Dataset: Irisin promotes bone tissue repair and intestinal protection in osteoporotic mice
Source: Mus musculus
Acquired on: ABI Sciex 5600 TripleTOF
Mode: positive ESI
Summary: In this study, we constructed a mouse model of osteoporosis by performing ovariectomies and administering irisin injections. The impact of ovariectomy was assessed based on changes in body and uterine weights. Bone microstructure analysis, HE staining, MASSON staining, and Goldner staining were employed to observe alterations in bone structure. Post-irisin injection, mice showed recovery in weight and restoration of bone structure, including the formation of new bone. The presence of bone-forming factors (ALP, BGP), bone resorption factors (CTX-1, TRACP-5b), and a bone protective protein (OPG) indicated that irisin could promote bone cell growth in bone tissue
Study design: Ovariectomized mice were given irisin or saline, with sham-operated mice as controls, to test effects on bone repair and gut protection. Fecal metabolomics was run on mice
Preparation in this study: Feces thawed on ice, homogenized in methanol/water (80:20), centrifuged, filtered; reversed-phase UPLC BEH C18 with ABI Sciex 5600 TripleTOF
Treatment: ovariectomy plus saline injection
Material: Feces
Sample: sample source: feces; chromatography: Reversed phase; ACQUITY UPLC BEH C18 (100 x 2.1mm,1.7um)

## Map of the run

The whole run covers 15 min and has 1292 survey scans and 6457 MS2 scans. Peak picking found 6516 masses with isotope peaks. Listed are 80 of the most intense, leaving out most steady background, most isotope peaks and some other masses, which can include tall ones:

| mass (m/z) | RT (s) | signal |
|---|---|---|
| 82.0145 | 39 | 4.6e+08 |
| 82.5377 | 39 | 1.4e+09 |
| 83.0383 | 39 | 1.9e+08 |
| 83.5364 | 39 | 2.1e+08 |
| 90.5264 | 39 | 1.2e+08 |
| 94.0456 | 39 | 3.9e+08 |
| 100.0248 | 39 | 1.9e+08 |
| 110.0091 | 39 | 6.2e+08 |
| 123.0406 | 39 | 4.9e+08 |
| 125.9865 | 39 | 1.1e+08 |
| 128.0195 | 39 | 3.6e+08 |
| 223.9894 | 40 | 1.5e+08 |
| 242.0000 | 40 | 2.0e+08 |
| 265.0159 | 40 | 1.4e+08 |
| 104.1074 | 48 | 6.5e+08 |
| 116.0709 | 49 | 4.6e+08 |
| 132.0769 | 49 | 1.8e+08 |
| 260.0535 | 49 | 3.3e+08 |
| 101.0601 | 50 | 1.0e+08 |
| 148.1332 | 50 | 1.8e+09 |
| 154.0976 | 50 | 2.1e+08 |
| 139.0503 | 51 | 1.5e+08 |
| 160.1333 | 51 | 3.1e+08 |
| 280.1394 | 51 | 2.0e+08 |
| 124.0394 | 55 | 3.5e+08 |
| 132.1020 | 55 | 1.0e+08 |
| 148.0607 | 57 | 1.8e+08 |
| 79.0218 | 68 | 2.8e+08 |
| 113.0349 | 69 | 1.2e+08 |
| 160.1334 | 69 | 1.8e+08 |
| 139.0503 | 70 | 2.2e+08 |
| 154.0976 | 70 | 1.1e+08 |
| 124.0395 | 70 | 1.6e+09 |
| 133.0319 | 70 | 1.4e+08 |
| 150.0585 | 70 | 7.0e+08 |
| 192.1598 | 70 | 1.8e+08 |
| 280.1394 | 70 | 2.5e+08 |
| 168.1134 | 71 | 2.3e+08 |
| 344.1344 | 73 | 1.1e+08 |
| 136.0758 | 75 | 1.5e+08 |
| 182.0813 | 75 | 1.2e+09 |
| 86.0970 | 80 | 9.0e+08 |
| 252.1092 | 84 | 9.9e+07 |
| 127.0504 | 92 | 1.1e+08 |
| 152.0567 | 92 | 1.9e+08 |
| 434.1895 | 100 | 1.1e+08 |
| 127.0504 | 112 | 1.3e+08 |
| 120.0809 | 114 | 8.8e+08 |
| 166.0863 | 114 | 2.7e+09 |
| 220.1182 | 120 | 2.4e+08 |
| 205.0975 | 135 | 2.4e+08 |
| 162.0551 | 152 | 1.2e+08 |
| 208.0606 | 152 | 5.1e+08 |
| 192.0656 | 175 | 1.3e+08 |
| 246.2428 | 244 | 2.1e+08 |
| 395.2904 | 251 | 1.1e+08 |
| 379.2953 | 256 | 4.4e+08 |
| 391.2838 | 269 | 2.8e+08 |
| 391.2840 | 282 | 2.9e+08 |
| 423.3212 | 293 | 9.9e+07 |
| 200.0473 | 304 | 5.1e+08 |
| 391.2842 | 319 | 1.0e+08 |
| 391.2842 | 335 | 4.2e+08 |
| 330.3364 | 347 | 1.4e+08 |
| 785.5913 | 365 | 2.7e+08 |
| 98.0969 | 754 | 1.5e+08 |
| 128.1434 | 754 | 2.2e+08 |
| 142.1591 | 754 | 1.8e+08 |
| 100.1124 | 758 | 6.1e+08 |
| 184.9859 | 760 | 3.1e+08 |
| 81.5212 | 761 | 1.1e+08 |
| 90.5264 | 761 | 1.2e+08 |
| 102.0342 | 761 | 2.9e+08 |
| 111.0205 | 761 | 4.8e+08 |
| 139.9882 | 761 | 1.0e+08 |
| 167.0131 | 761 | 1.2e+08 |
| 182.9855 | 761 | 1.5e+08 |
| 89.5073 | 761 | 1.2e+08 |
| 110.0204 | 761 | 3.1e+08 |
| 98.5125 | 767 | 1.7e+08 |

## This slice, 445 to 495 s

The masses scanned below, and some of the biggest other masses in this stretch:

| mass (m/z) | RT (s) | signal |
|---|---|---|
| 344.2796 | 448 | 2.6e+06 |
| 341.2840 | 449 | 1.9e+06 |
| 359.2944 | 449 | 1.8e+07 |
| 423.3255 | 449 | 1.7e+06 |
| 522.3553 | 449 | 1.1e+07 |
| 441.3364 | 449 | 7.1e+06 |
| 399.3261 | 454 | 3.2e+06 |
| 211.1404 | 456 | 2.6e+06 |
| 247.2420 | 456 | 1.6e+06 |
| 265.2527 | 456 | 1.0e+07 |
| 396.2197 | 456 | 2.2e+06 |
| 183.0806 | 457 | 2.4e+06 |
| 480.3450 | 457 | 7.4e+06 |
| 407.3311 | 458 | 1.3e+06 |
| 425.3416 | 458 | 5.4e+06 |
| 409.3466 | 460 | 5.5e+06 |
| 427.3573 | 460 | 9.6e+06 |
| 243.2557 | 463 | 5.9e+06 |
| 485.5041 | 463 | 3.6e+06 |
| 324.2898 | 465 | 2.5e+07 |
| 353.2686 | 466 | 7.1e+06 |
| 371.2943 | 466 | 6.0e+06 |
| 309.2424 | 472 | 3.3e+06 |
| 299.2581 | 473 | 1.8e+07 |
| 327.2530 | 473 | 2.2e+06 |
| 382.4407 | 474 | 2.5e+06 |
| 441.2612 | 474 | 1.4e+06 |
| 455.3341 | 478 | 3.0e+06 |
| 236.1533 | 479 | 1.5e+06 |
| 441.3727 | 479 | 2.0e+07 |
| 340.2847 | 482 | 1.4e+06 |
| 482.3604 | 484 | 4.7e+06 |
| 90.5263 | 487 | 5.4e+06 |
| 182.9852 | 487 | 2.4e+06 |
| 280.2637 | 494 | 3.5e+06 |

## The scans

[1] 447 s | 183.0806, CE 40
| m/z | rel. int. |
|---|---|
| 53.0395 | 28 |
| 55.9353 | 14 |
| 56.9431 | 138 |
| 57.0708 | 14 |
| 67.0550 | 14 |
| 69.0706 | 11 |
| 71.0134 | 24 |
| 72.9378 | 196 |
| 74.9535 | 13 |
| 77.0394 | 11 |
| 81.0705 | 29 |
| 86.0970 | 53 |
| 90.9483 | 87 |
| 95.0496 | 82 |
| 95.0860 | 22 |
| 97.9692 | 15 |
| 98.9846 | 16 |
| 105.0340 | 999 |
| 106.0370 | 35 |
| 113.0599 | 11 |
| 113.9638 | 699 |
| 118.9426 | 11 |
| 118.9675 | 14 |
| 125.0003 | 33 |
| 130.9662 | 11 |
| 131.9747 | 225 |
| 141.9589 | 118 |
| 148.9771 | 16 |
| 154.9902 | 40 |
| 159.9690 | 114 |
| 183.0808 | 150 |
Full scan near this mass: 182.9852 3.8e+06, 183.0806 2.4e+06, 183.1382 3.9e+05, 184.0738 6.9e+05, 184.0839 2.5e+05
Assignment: Losses from the precursor: C6H6 to 105.0340. [M+H]+ of C13H10O: Benzophenone, O=C(c1ccccc1)c1ccccc1. Some main peaks are unassigned, so the spectrum may be mixed. The spectrum may be mixed.

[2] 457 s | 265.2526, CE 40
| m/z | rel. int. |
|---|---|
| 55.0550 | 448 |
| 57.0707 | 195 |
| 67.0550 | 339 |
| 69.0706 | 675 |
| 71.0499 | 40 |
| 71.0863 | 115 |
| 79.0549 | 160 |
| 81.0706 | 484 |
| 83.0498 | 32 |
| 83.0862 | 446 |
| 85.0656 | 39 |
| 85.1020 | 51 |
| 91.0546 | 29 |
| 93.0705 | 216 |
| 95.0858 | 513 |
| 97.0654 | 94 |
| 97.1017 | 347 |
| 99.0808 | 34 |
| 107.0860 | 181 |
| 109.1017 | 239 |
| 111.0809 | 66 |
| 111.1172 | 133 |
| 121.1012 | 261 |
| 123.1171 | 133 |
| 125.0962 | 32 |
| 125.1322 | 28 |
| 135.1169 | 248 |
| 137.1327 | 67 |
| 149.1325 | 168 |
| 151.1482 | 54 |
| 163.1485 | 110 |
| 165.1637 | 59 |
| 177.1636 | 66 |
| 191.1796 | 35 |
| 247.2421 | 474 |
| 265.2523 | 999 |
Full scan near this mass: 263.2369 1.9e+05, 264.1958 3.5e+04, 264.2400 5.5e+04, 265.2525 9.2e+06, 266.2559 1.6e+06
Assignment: Ion formula C18H33O+; adduct and structure open. Estimated probability 1.00. Class: Fatty Acyls.

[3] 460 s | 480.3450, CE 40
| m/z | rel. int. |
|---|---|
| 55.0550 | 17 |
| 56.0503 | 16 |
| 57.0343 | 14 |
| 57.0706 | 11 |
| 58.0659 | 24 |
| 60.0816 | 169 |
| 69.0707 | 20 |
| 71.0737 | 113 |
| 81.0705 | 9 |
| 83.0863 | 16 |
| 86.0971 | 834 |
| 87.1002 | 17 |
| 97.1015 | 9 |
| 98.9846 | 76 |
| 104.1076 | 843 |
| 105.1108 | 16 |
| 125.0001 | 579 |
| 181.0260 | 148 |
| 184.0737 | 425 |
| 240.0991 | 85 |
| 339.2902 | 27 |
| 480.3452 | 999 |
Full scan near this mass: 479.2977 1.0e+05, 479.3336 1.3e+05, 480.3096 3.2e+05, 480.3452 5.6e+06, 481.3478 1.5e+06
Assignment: Ion formula C24H51NO6P+; adduct and structure open. Estimated probability 1.00.

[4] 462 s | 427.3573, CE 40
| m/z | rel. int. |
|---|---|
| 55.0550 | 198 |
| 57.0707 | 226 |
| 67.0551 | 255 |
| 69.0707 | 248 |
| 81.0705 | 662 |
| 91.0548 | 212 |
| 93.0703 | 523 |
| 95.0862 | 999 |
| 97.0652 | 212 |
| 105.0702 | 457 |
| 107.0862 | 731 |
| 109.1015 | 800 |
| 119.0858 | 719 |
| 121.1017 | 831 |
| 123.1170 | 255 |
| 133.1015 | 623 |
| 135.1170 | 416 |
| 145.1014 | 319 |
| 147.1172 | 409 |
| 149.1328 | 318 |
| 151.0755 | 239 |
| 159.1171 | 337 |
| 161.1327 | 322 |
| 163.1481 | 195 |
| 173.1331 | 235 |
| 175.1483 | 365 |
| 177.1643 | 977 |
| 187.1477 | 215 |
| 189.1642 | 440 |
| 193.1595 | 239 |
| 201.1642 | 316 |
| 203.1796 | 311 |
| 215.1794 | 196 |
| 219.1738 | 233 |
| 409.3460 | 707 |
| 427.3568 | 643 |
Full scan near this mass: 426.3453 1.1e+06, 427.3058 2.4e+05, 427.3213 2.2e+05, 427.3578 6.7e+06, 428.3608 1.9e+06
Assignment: Level 3: related to the [M+H]+ ion of Allobetulin, CC1(C)CCC23CCC4(C)C(CCC5C6(C)CCC(O)C(C)(C)C6CCC54C)C2C1OC3, with -CH4 (-16.0313 Da). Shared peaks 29, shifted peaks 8. So [M+H]+ of C29H46O2. The scaffold is a hypothesis.

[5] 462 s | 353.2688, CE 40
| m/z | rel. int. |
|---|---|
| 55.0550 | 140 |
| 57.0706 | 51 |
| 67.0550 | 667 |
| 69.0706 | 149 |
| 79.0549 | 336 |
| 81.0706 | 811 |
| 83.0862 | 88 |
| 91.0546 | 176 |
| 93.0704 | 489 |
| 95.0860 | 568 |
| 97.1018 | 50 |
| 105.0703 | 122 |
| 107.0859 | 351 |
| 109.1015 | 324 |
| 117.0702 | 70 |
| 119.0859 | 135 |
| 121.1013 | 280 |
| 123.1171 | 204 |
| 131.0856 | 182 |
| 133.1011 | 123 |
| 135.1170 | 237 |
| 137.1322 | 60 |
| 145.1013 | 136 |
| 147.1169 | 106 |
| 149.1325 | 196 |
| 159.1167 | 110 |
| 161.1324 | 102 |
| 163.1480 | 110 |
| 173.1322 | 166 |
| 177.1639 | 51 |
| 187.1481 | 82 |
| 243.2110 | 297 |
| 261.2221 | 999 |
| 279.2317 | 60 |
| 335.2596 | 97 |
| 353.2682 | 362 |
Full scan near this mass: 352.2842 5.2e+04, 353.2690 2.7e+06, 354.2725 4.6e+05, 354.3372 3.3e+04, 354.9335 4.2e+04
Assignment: [M+H]+ of MG 18:3, C21H36O4. Estimated probability 0.93.

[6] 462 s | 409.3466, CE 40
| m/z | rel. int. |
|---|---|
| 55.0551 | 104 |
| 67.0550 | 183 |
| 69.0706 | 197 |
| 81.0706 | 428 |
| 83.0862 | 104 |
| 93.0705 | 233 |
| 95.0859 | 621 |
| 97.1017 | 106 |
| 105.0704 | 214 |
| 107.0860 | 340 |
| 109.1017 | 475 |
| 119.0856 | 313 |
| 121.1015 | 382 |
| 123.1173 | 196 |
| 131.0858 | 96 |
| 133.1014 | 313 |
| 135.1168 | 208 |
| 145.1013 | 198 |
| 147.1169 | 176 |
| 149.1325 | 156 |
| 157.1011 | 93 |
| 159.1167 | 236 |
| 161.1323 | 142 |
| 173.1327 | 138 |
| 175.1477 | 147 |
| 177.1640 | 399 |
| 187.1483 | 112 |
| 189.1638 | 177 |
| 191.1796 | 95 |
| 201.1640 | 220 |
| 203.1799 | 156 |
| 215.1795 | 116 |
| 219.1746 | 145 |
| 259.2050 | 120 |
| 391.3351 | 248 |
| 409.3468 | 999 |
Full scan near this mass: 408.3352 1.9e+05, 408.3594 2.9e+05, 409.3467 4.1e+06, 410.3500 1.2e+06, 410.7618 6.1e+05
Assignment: Elutes with scan 4, and together they fit one molecule, C29H46O2, as [M+H]+ there and [M+H-H2O]+ here. That would make the ion C29H45O+.

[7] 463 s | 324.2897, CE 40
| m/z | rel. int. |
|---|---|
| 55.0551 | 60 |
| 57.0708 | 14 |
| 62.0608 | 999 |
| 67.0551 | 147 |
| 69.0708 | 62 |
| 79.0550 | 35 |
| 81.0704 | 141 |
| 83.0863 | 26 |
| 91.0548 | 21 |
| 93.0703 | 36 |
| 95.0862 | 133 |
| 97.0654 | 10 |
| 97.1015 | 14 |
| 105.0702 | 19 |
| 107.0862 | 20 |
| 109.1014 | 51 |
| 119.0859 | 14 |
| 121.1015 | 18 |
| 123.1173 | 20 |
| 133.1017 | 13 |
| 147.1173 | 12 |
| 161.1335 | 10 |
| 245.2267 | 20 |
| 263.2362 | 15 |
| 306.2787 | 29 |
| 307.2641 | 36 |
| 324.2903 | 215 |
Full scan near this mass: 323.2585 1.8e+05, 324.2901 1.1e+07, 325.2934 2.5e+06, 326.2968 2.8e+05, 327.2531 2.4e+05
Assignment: [M+H]+ of NAE 18:2, C20H37NO2. Estimated probability 0.99.

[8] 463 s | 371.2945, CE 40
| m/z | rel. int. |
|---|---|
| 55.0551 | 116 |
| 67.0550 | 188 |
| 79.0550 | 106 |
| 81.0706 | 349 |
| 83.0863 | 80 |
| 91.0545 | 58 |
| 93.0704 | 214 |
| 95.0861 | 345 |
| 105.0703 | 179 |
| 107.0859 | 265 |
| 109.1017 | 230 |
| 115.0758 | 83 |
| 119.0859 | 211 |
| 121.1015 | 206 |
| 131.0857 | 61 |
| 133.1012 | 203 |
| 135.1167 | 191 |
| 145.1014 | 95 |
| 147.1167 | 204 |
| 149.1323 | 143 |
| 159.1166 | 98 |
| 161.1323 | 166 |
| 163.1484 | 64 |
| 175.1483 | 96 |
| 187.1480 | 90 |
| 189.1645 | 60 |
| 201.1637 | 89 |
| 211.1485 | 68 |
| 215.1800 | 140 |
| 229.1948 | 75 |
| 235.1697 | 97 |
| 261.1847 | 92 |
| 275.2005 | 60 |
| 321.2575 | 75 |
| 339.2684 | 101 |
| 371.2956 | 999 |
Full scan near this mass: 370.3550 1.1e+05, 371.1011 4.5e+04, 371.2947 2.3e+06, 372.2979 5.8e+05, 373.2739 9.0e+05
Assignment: Ion formula C25H39O2+; adduct and structure open. Estimated probability 1.00. Class: Steroids and steroid derivatives.

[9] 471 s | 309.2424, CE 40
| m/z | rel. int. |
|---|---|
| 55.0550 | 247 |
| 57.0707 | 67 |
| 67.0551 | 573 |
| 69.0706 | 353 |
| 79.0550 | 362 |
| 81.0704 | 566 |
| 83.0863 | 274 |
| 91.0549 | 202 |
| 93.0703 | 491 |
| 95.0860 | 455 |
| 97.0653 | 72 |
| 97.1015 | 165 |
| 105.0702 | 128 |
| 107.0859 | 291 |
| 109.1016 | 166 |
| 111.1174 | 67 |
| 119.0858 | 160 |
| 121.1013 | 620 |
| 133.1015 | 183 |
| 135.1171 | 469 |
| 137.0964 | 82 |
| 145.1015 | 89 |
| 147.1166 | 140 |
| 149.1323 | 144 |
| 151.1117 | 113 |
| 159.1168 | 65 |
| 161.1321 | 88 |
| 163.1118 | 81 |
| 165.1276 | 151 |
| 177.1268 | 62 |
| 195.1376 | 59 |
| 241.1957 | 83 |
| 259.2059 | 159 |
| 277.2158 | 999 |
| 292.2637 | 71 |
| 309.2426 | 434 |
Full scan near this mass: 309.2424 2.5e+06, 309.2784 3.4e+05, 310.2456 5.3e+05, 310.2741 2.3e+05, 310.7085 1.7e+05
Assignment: Ion formula C19H33O3+; adduct and structure open. Estimated probability 1.00. Class: Fatty Acyls.

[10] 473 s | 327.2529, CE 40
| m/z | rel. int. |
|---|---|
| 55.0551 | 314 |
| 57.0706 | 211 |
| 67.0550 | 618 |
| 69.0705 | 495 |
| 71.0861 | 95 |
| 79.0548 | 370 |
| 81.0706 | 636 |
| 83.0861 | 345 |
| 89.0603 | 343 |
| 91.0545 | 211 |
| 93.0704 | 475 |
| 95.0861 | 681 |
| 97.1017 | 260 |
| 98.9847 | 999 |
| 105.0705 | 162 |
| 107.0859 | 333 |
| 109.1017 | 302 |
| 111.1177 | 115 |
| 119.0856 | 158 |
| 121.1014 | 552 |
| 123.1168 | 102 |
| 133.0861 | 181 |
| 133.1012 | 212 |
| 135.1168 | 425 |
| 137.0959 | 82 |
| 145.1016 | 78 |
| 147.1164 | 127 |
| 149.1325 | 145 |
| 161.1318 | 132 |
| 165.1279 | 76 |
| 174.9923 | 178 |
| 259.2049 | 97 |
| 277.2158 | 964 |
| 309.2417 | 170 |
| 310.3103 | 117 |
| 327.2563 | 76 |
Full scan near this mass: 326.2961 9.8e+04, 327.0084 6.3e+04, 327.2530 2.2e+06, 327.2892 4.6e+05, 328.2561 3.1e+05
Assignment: C19H35O4+; most likely C19H34O4 as [M+H]+. No structure assigned. Estimated probability 0.83.

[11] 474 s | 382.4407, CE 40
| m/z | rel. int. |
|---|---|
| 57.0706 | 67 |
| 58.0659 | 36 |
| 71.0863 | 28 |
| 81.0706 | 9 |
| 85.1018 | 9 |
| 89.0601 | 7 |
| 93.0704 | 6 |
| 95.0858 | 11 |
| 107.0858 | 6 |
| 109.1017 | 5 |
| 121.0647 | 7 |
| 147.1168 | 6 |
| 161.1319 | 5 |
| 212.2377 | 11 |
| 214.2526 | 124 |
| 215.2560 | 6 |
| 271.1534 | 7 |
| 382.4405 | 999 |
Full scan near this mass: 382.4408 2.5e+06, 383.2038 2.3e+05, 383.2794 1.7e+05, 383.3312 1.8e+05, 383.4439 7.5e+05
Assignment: Ion formula C26H56N+; adduct and structure open. Estimated probability 1.00.

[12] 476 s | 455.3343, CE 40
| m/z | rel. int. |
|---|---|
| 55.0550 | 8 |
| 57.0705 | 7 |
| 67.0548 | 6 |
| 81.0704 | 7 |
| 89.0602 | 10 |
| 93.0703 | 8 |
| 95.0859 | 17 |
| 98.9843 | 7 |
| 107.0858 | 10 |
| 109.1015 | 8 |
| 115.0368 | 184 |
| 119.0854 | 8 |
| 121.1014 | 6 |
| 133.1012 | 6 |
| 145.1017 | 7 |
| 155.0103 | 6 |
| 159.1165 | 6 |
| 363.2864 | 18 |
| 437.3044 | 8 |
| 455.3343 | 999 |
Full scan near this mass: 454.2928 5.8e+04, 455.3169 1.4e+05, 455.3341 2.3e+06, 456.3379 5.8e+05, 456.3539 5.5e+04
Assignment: C24H48NaO6+; most likely C24H48O6 as [M+Na]+. No structure assigned. Estimated probability 0.95.

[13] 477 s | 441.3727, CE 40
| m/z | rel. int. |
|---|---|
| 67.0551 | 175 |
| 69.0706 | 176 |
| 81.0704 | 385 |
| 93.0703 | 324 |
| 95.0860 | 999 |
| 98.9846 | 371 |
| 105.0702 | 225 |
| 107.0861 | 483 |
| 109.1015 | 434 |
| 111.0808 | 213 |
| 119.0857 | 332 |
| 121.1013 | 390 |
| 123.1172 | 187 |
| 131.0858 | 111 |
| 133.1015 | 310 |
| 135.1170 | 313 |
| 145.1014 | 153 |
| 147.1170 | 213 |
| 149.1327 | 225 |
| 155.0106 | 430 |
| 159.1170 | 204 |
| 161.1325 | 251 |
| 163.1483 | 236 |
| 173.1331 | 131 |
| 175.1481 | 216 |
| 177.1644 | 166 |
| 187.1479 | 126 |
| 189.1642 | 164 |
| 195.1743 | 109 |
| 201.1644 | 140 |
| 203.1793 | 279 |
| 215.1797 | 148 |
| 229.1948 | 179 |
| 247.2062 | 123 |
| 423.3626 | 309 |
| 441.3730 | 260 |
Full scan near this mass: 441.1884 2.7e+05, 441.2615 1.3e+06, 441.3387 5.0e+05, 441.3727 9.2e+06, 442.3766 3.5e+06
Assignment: C30H49O2+; most likely C30H48O2 as [M+H]+. No structure assigned. Estimated probability 0.81. Class: Prenol lipids.
Structure candidates, most likely first:
Soyaspongenol C, CC1(C)C=CC2(C)CCC3(C)C(=CCC4C5(C)CCC(O)C(C)(CO)C5CCC43C)C2C1 as [M+H]+, p=29%
soyasapogenol B, CC1(C)CC(O)C2(C)CCC3(C)C(=CCC4C5(C)CCC(O)C(C)(CO)C5CCC43C)C2C1 as [M+H-H2O]+, p=8%
CC1C(=O)CCC2C1(C)CCC1C2(C)CCC2(C)C3CC(C)(CO)CCC3(CO)CCC12C as [M+H-H2O]+, p=3%
not listed, p=60%

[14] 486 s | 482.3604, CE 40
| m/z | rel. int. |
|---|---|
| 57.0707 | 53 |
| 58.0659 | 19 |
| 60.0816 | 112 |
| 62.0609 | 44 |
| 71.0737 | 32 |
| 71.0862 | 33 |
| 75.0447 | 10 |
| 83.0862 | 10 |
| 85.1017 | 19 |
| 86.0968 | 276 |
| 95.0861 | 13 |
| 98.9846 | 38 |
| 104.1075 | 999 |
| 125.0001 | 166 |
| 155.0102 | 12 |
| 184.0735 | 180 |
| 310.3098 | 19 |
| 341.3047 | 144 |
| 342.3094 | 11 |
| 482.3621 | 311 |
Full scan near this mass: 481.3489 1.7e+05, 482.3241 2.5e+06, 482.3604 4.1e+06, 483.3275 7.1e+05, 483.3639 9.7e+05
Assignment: Lipid LPC O-16:0 (C24H52NO6P, [M+H]+), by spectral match. Compound class: ether lysophosphatidylcholine.

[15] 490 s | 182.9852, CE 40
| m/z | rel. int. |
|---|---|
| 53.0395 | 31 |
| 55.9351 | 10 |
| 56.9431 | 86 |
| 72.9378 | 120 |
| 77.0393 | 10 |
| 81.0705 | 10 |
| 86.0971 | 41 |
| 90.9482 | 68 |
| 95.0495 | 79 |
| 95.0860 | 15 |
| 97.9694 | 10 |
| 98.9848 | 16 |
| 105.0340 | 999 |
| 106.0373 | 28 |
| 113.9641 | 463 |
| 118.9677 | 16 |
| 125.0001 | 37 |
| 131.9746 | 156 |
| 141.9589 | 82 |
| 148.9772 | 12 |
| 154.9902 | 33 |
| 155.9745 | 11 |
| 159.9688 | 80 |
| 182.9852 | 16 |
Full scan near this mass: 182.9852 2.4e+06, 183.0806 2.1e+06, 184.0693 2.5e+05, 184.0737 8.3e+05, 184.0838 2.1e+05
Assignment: Reads as inorganic or metal-containing ion. Estimated probability 0.80.

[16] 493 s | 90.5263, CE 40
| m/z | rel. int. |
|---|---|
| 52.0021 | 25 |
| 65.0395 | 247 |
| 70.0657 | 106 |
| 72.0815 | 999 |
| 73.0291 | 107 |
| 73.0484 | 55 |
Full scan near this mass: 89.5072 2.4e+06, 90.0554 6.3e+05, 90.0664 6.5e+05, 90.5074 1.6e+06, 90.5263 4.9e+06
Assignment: Formula: undetermined. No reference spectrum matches. The spectrum may be mixed.

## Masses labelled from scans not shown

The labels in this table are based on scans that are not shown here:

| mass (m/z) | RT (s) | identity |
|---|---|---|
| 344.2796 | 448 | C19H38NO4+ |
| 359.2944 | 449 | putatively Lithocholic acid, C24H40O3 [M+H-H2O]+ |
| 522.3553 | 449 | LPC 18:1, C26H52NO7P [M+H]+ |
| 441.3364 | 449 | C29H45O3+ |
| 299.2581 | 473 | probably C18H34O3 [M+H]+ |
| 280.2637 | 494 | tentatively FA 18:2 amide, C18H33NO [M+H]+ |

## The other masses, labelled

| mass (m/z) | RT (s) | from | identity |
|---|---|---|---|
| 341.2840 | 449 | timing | probably [M+H-2H2O]+ of the molecule that gives 359.2944 (putatively Lithocholic acid) |
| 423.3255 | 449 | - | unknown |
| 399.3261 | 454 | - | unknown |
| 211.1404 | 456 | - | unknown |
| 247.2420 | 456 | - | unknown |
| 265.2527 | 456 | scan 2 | C18H33O+ |
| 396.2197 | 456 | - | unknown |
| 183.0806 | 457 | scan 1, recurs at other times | likely Benzophenone, C13H10O [M+H]+ (the spectrum may be mixed), usually a lab contaminant (perhaps background, or a peak's tail) |
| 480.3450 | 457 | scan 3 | C24H51NO6P+ |
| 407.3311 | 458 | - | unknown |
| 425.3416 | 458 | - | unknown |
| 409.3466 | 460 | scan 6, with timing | probably [M+H-H2O]+ of the molecule that gives 427.3573 (C29H46O2) |
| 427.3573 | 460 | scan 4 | probably C29H46O2 [M+H]+ |
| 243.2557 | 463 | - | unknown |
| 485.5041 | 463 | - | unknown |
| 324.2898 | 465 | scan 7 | NAE 18:2, C20H37NO2 [M+H]+ |
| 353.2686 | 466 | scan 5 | MG 18:3, C21H36O4 [M+H]+ |
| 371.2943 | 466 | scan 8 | C25H39O2+ |
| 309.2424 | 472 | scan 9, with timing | probably [M+H-H2O]+ of the molecule that gives 327.2530 (C19H34O4) |
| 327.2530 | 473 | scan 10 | probably C19H34O4 [M+H]+ |
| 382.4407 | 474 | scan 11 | C26H56N+ |
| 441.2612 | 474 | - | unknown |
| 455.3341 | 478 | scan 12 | probably C24H48O6 [M+Na]+ |
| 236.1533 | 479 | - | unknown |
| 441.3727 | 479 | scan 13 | probably C30H48O2 [M+H]+ |
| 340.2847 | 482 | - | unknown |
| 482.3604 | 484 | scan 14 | putatively LPC O-16:0, C24H52NO6P [M+H]+ |
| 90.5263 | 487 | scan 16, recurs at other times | unknown (perhaps background, or a peak's tail) |
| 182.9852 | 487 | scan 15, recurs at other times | probably an inorganic or metal-containing ion (perhaps background, or a peak's tail) |

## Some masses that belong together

- At 449 s, 2 masses probably come from one molecule, putatively Lithocholic acid (C24H40O3): 359.2944 [M+H-H2O]+ and 341.2840 [M+H-2H2O]+.
- At 460 s, 2 masses probably come from one molecule, C29H46O2: 427.3573 [M+H]+ and 409.3466 [M+H-H2O]+.
- At 473 s, 2 masses probably come from one molecule, C19H34O4: 327.2530 [M+H]+ and 309.2424 [M+H-H2O]+.